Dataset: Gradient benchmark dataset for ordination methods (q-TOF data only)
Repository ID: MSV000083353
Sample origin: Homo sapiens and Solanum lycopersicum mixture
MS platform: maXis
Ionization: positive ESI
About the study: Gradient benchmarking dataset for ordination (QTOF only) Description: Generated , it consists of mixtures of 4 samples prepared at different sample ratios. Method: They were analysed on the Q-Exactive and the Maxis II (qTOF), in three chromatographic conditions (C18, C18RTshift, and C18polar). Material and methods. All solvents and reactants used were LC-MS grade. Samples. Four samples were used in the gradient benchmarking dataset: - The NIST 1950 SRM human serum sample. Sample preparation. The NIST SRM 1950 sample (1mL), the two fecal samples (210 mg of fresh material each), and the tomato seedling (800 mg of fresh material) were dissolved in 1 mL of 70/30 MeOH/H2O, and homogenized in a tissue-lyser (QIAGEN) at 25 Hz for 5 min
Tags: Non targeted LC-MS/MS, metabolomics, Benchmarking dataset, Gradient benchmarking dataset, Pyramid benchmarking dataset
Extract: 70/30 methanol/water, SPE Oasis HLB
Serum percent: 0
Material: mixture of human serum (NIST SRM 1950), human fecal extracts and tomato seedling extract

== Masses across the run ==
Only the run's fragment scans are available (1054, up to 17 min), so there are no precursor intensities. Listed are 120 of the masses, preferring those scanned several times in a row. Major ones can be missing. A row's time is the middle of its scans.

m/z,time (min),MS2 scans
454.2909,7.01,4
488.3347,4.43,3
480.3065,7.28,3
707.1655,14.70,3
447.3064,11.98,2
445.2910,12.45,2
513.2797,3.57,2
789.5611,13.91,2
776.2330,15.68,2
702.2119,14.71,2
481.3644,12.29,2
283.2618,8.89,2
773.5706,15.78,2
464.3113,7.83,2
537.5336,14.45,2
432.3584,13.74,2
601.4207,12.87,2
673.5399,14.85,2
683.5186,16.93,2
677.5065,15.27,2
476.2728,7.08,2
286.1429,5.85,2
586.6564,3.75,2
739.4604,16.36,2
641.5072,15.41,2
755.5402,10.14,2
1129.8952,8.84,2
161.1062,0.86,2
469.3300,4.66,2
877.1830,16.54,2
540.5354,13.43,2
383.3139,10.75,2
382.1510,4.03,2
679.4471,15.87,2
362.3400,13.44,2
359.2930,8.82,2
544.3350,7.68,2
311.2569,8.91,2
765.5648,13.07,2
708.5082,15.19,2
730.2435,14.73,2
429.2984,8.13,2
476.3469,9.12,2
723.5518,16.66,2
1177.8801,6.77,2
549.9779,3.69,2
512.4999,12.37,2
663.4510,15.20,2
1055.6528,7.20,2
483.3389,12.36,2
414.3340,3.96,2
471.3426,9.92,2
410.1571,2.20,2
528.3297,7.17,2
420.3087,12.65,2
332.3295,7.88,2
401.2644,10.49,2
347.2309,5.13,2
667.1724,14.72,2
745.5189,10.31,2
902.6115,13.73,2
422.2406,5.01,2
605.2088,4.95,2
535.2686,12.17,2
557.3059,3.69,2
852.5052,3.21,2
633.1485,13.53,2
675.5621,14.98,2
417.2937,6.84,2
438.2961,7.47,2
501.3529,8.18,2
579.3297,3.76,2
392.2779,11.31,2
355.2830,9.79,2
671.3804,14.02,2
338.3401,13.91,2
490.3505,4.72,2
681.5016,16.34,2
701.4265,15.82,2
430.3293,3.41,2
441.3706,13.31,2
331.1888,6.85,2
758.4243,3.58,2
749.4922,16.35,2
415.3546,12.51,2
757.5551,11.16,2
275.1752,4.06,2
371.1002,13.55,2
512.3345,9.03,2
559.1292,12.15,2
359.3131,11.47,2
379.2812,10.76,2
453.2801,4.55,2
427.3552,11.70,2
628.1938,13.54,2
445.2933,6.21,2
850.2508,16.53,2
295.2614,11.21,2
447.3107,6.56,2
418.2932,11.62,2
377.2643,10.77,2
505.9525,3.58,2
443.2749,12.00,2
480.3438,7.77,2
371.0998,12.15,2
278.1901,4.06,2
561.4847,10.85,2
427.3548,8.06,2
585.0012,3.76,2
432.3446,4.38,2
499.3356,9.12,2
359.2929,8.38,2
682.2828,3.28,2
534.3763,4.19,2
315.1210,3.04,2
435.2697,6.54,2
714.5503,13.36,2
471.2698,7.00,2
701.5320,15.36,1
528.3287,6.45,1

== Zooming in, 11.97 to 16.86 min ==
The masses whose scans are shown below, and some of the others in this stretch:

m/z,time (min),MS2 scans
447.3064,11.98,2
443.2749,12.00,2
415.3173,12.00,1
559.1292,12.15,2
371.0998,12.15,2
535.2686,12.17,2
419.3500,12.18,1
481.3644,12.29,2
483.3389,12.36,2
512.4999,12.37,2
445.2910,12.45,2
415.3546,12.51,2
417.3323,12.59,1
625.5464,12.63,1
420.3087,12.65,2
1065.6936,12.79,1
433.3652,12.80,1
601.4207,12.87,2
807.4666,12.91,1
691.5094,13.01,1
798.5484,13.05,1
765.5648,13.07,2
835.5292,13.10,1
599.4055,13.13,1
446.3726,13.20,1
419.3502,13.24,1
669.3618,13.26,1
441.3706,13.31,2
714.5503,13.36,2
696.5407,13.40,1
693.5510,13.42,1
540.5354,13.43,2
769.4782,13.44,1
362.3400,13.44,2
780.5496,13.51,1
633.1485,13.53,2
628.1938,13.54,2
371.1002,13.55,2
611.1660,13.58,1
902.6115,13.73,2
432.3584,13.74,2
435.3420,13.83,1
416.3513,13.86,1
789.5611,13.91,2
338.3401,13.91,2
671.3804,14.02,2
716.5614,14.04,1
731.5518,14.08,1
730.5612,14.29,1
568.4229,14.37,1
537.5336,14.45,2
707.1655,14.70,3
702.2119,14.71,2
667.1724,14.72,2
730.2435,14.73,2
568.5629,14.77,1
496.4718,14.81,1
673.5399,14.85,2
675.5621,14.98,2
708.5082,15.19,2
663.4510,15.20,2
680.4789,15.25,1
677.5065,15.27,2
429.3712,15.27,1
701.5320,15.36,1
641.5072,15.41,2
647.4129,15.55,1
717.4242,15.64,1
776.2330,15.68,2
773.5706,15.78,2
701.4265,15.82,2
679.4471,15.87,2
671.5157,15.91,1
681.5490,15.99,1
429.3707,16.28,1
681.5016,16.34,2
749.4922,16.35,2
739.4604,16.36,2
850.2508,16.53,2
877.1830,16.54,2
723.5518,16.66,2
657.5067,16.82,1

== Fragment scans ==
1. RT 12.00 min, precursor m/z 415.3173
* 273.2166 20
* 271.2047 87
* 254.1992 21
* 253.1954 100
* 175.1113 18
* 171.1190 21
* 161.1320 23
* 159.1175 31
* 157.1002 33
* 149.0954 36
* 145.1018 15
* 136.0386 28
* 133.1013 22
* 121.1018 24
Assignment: Level 3: C27H42O3 | [M+H]+ | diosgenin or isomer | CC1CCC2(OC1)OC1CC3C4CC=C5CC(O)CCC5(C)C4CCC3(C)C1C2C. Compound class: Prenol lipids.
Assigned peaks:
  121.1018 C9H13+
  133.1013 C10H13+
  145.1018 C11H13+
  157.1002 C12H13+
  159.1175 C12H15+
  175.1113 C12H15O+
  253.1954 C19H25+
  271.2047 C19H27O+

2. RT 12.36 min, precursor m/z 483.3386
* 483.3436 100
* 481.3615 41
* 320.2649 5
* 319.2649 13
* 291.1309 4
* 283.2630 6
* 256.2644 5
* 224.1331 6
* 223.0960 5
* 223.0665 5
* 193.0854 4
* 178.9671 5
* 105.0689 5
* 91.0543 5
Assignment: Fragments with one fitting formula: 105.0689 C8H9+, 91.0543 C7H7+.

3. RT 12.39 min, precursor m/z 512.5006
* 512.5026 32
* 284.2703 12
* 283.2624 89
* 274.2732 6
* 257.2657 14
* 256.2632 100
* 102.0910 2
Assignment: Composition C32H66NO3+; not identified further. Class: Fatty Acyls.
Assigned peaks:
  256.2632 C16H34NO+
  274.2732 C16H36NO2+
  283.2624 C18H35O2+
  512.5026 C32H66NO3+ precursor

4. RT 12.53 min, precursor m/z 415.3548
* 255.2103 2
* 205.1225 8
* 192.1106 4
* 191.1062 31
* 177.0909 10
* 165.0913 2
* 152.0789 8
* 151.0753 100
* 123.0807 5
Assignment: Best ion formula, uncertain: C28H47O2+. Class: Prenol lipids.
Assigned peaks:
  123.0807 C8H11O+
  151.0753 C9H11O2+
  177.0909 C11H13O2+
  191.1062 C12H15O2+
  205.1225 C13H17O2+

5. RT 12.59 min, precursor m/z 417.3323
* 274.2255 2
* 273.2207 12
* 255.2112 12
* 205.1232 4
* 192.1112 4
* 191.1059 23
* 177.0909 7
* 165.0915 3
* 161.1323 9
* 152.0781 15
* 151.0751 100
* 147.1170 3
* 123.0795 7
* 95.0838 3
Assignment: Best ion formula, uncertain: C27H45O3+. This scan alone may not settle the call.
Candidates for C27H44O3 [M+H]+, with the chance of each:
  Tigogenin, CC1CCC2(OC1)OC1CC3C4CCC5CC(O)CCC5(C)C4CCC3(C)C1C2C, p=20%
  CC1CCC2(OC1)OC1CC3C4CCC5CCC(O)CC5(C)C4CCC3(C)C1C2C, p=11%
  CC1CCC2(OC1)OC1CC3C4CCC5CCCCC5(C)C4CC(O)C3(C)C1C2C, p=4%
  CC1=C(CCC(C)CO)OC2CC3C4CCC5CC(O)CCC5(C)C4CCC3(C)C12, p=3%
  not listed, p=62%
Assigned peaks:
  123.0795 C8H11O+
  151.0751 C9H11O2+
  161.1323 C12H17+
  177.0909 C11H13O2+
  191.1059 C12H15O2+
  255.2112 C19H27+
  273.2207 C19H29O+

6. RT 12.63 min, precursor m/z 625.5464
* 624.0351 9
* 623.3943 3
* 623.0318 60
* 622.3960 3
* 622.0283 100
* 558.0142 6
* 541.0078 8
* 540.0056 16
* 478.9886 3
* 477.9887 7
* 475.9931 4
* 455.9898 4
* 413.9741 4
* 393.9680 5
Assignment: Composition C37H73N2O5+; not identified further. Some main peaks are unassigned, so the spectrum may be mixed.

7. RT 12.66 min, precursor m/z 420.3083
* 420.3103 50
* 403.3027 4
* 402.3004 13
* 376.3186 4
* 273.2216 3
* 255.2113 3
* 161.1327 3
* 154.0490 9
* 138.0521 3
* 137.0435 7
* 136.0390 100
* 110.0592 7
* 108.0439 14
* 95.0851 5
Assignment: Composition C25H42NO4+; not identified further. Class: Benzene and substituted derivatives.
Assigned peaks:
  95.0851 C7H11+
  108.0439 C6H6NO+
  110.0592 C6H8NO+
  136.0390 C7H6NO2+
  154.0490 C7H8NO3+
  402.3004 C25H40NO3+ (loss of H2O)
  420.3103 C25H42NO4+ precursor

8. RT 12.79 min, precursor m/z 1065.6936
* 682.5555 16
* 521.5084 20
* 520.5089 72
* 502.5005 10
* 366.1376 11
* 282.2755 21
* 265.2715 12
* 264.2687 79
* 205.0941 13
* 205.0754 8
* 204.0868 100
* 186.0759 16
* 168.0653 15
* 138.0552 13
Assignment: Tentatively CCCCCCCCCCCCCC=CC(O)C(COC1OC(CO)C(OC2OC(CO)C(O)C(OC3OC(CO)C(O)C(O)C3NC(C)=O)C2O)C(O)C1O)NC(=O)CCCCCCCCCCCCCCC or a related isomer (C54H100N2O18, [M+H]+). Class: Sphingolipids.
Candidates for C54H100N2O18 [M+H]+, with the chance of each:
  CCCCCCCCCCCCCC=CC(O)C(COC1OC(CO)C(OC2OC(CO)C(O)C(OC3OC(CO)C(O)C(O)C3NC(C)=O)C2O)C(O)C1O)NC(=O)CCCCCCCCCCCCCCC, p=9%
  GA2 d18:1/16:0, CCCCCCCCCCCCCC=CC(O)C(COC1OC(CO)C(OC2OC(CO)C(OC3OC(CO)C(O)C(O)C3NC(C)=O)C(O)C2O)C(O)C1O)NC(=O)CCCCCCCCCCCCCCC, p=9%
  not listed, p=82%
Assigned peaks:
  138.0552 C7H8NO2+
  168.0653 C8H10NO3+
  186.0759 C8H12NO4+
  204.0868 C8H14NO5+
  205.0754 C14H9N2+
  264.2687 C18H34N+
  366.1376 C14H24NO10+

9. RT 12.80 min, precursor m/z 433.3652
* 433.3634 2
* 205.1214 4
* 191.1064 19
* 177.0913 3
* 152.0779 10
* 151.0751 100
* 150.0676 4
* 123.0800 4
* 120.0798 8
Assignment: Ion C28H49O3+, likely [M+H]+ of C28H48O3; structure open. Class: Prenol lipids.
Assigned peaks:
  123.0800 C8H11O+
  151.0751 C9H11O2+
  191.1064 C12H15O2+
  205.1214 C13H17O2+
  433.3634 C28H49O3+ precursor

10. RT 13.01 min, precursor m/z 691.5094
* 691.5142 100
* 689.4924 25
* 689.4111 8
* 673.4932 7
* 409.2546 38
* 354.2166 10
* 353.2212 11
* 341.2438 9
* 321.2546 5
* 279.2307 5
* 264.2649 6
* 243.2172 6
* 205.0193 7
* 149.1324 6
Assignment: Fragments with one fitting formula: 149.1324 C11H17+.

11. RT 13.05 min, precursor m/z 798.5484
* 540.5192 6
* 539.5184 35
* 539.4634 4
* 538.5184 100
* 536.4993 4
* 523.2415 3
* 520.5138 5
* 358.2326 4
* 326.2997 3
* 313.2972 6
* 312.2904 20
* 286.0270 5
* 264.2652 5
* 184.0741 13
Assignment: Ion C40H81NO12P+, likely [M+H]+ of C40H80NO12P; structure open. Class: Sphingolipids.
Assigned peaks:
  312.2904 C19H38NO2+
  538.5184 C34H68NO3+
  539.5184 C38H67O+

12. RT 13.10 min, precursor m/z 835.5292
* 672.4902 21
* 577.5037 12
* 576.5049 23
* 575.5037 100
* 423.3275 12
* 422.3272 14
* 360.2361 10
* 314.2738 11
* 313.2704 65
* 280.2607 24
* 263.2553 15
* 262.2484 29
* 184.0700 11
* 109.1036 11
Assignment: Best ion formula, uncertain: C43H80O13P+. This scan alone may not settle the call.

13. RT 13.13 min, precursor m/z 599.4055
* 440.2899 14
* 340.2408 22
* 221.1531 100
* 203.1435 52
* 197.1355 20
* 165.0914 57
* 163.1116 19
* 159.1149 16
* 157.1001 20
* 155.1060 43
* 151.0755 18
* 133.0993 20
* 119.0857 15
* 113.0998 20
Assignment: Best ion formula, uncertain: C40H55O4+. This scan alone may not settle the call.
Assigned peaks:
  119.0857 C9H11+
  151.0755 C9H11O2+
  155.1060 C9H15O2+
  157.1001 C12H13+
  163.1116 C11H15O+
  165.0914 C10H13O2+
  203.1435 C14H19O+
  221.1531 C14H21O2+
  340.2408 C23H32O2+•
  440.2899 C28H40O4+•

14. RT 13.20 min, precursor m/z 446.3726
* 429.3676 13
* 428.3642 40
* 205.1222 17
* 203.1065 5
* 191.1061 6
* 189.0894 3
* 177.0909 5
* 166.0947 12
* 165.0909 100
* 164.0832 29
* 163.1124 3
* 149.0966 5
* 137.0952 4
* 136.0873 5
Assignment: Best formula C27H47N3O2 as [M+H]+; not identified further.
Assigned peaks:
  136.0873 C7H10N3+
  149.0966 C10H13O+
  164.0832 C10H12O2+•
  165.0909 C10H13O2+
  177.0909 C11H13O2+
  191.1061 C12H15O2+
  203.1065 C13H15O2+
  205.1222 C13H17O2+
  428.3642 C27H46N3O+ (loss of H2O)

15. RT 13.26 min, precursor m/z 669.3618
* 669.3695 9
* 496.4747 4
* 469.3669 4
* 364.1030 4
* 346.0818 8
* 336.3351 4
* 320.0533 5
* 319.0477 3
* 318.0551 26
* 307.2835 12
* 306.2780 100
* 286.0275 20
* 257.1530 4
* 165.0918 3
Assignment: Best ion formula, uncertain: C38H54ClN2O6+.
Candidates for C38H53ClN2O6 [M+H]+, with the chance of each:
  CCCCCC=CCC=CCCCCCCCC(=O)NCCOCc1nc(C)c(C(=O)OC)c(-c2ccccc2Cl)c1C(=O)OCC (in silico), p=18%
  not listed, p=82%
Assigned peaks:
  257.1530 C17H21O2+
  306.2780 C20H36NO+
  320.0533 C18H10NO5+
  469.3669 C31H49O3+
  669.3695 C38H54ClN2O6+ precursor

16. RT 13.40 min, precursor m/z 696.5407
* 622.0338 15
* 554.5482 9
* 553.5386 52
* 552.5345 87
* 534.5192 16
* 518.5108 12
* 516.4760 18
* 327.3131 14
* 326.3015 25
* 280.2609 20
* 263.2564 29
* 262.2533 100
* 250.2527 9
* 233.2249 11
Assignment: Best ion formula, uncertain: C40H74NO8+. Class: Sphingolipids.
Assigned peaks:
  233.2249 C17H29+
  250.2527 C17H32N+
  262.2533 C18H32N+
  516.4760 C34H62NO2+
  552.5345 C35H70NO3+

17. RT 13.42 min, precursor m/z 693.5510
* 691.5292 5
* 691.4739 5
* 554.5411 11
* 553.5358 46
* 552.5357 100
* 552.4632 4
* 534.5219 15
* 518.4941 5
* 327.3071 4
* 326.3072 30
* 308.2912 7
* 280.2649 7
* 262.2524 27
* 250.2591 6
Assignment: Likely the lipid PE-Cer 35:0;O3 (C37H77N2O7P, [M+H]+).
Assigned peaks:
  262.2524 C18H32N+
  518.4941 C34H64NO2+
  534.5219 C35H68NO2+
  552.5357 C35H70NO3+

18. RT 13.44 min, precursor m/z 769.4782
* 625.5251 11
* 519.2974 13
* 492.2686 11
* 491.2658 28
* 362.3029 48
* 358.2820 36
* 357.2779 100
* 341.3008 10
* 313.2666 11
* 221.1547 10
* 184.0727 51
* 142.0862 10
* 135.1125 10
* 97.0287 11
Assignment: Fragments with one fitting formula: 142.0862 C7H12NO2+, 135.1125 C5H15N2O2+, 97.0287 C5H5O2+.

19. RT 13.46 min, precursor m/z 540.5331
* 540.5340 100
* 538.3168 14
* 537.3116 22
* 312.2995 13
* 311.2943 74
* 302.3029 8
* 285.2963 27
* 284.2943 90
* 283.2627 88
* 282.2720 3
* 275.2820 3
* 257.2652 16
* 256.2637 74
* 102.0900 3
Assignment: Composition C34H70NO3+; not identified further. This scan alone may not settle the call.
Assigned peaks:
  256.2637 C16H34NO+
  283.2627 C18H35O2+
  284.2943 C18H38NO+
  311.2943 C20H39O2+
  540.5340 C34H70NO3+ precursor

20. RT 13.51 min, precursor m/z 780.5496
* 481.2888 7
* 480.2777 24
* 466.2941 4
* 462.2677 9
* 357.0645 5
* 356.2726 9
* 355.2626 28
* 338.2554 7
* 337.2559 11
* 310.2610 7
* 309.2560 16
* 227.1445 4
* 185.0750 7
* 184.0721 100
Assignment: phosphatidylcholine; PC 36:5; C44H78NO8P; [M+H]+.
Assigned peaks:
  184.0721 C5H15NO4P+
  355.2626 C24H35O2+
  466.2941 C22H45NO7P+

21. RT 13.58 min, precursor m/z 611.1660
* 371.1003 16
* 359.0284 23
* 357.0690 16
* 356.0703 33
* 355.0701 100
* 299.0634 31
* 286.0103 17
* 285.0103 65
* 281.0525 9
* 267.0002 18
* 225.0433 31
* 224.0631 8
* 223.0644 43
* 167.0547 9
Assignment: Likely siloxane background ion.

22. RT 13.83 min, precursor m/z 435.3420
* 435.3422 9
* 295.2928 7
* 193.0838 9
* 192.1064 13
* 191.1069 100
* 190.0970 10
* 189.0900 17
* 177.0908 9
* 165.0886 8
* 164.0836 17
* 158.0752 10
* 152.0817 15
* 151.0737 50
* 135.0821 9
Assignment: Fragments with one fitting formula: 152.0817 C7H10N3O+.

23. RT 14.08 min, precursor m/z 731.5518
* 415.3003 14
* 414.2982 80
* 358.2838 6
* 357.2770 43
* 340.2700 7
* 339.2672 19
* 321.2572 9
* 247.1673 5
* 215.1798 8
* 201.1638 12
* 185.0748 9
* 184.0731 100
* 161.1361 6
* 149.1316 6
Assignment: Fragments with one fitting formula: 149.1316 C11H17+.

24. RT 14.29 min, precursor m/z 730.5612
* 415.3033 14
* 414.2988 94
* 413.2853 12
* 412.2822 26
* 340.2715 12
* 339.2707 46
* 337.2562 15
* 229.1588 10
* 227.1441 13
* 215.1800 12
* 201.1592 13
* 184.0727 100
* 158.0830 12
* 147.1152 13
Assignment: Unknown.

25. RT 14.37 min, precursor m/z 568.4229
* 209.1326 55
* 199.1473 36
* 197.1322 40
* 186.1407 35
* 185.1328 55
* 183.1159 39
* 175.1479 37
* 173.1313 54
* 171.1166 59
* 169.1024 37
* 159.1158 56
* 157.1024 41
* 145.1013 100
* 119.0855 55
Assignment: Best ion formula, uncertain: C40H55O2+. The selected precursor is its M+1 isotope peak.

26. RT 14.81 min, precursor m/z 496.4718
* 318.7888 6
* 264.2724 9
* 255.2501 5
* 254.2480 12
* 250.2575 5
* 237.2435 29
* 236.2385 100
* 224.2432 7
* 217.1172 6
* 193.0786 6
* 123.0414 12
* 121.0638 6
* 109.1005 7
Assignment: Best ion formula, uncertain: C31H62NO3+. This scan alone may not settle the call.

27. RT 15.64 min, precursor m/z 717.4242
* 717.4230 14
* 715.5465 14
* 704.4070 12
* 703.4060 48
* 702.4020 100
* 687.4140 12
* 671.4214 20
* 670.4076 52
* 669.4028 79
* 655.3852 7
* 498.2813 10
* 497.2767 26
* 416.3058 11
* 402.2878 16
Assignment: Mass differences fit CH2O to 687.4140, CH2O2 to 671.4214.

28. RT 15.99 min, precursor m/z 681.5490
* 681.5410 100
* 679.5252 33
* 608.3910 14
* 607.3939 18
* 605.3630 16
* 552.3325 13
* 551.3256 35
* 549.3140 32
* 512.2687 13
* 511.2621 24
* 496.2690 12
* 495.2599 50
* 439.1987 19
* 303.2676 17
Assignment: No confident match or formula.

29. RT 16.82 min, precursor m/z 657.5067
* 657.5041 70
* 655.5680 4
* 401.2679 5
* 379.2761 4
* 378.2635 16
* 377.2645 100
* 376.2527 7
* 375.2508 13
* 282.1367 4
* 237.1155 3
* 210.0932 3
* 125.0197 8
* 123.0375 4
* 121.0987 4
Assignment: Best ion formula, uncertain: C39H70NaO6+.
Assigned peaks:
  377.2645 C21H38NaO4+
  657.5041 C39H70NaO6+ precursor

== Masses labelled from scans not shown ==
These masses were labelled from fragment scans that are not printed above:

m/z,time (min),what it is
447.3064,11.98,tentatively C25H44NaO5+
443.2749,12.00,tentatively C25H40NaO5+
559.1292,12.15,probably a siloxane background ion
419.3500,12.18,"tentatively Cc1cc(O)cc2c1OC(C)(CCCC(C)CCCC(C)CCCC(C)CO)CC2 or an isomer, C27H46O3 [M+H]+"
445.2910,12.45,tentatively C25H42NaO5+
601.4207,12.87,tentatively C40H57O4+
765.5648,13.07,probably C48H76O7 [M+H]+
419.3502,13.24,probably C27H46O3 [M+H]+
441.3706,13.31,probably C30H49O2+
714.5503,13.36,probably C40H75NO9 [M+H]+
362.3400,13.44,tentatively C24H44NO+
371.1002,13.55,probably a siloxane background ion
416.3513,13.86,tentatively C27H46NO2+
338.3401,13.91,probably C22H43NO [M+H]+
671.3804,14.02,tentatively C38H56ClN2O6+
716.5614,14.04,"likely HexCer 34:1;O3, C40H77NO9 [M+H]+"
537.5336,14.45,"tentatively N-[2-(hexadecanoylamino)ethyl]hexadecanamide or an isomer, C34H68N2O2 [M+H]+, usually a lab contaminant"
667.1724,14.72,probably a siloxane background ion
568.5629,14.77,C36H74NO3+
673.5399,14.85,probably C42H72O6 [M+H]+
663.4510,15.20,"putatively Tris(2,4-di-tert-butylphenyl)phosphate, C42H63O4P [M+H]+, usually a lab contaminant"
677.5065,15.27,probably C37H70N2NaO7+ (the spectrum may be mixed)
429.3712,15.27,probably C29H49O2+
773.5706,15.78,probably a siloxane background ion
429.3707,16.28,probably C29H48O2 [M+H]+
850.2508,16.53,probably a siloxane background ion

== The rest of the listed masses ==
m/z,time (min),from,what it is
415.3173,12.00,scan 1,"tentatively diosgenin or an isomer, C27H42O3 [M+H]+"
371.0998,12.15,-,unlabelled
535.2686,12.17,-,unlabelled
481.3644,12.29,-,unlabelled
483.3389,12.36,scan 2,unlabelled
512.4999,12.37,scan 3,C32H66NO3+
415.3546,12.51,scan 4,tentatively C28H47O2+
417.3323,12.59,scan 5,tentatively C27H45O3+
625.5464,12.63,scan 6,probably C37H73N2O5+ (the spectrum may be mixed)
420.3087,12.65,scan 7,C25H42NO4+
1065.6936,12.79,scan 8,"tentatively CCCCCCCCCCCCCC=CC(O)C(COC1OC(CO)C(OC2OC(CO)C(O)C(OC3OC(CO)C(O)C(O)C3NC(C)=O)C2O)C(O)C1O)NC(=O)CCCCCCCCCCCCCCC or an isomer, C54H100N2O18 [M+H]+"
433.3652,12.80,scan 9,probably C28H48O3 [M+H]+
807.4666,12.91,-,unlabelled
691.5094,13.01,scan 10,unlabelled
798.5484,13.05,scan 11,probably C40H80NO12P [M+H]+
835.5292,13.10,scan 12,tentatively C43H80O13P+
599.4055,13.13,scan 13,tentatively C40H55O4+
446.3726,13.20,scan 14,probably C27H47N3O2 [M+H]+
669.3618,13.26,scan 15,tentatively C38H54ClN2O6+
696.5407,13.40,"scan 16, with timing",probably [M+H-H2O]+ of the molecule that gives 714.5503 (C40H75NO9)
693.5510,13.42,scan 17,"likely PE-Cer 35:0;O3, C37H77N2O7P [M+H]+"
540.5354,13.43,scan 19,probably C34H70NO3+
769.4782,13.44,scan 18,unlabelled
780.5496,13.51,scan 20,"PC 36:5, C44H78NO8P [M+H]+"
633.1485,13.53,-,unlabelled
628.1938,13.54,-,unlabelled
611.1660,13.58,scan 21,probably a siloxane background ion
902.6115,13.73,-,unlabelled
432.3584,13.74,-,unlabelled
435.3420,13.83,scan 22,unlabelled
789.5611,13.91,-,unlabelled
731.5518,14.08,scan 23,unlabelled
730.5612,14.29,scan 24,unlabelled
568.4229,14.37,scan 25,perhaps an isotope peak of C40H55O2+
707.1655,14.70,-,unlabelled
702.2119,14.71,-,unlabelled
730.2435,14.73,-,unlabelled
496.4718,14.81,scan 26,tentatively C31H62NO3+
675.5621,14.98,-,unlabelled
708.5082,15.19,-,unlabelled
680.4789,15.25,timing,"probably [M+NH4]+ of the molecule that gives 663.4510 (putatively Tris(2,4-di-tert-butylphenyl)phosphate), usually a lab contaminant"
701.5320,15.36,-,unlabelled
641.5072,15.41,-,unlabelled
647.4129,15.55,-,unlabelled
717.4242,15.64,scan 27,unlabelled
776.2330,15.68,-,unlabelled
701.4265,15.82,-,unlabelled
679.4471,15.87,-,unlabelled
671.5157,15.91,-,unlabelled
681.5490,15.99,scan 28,unlabelled
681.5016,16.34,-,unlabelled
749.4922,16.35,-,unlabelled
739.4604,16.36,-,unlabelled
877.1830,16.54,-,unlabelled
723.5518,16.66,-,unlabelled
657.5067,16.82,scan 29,tentatively C39H70NaO6+

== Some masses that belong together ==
- At 13.36 min, 2 masses probably come from one molecule, C40H75NO9: 714.5503 [M+H]+ and 696.5407 [M+H-H2O]+.
- At 15.20 min, 2 masses probably come from one molecule, putatively Tris(2,4-di-tert-butylphenyl)phosphate (C42H63O4P), usually a lab contaminant: 663.4510 [M+H]+ and 680.4789 [M+NH4]+.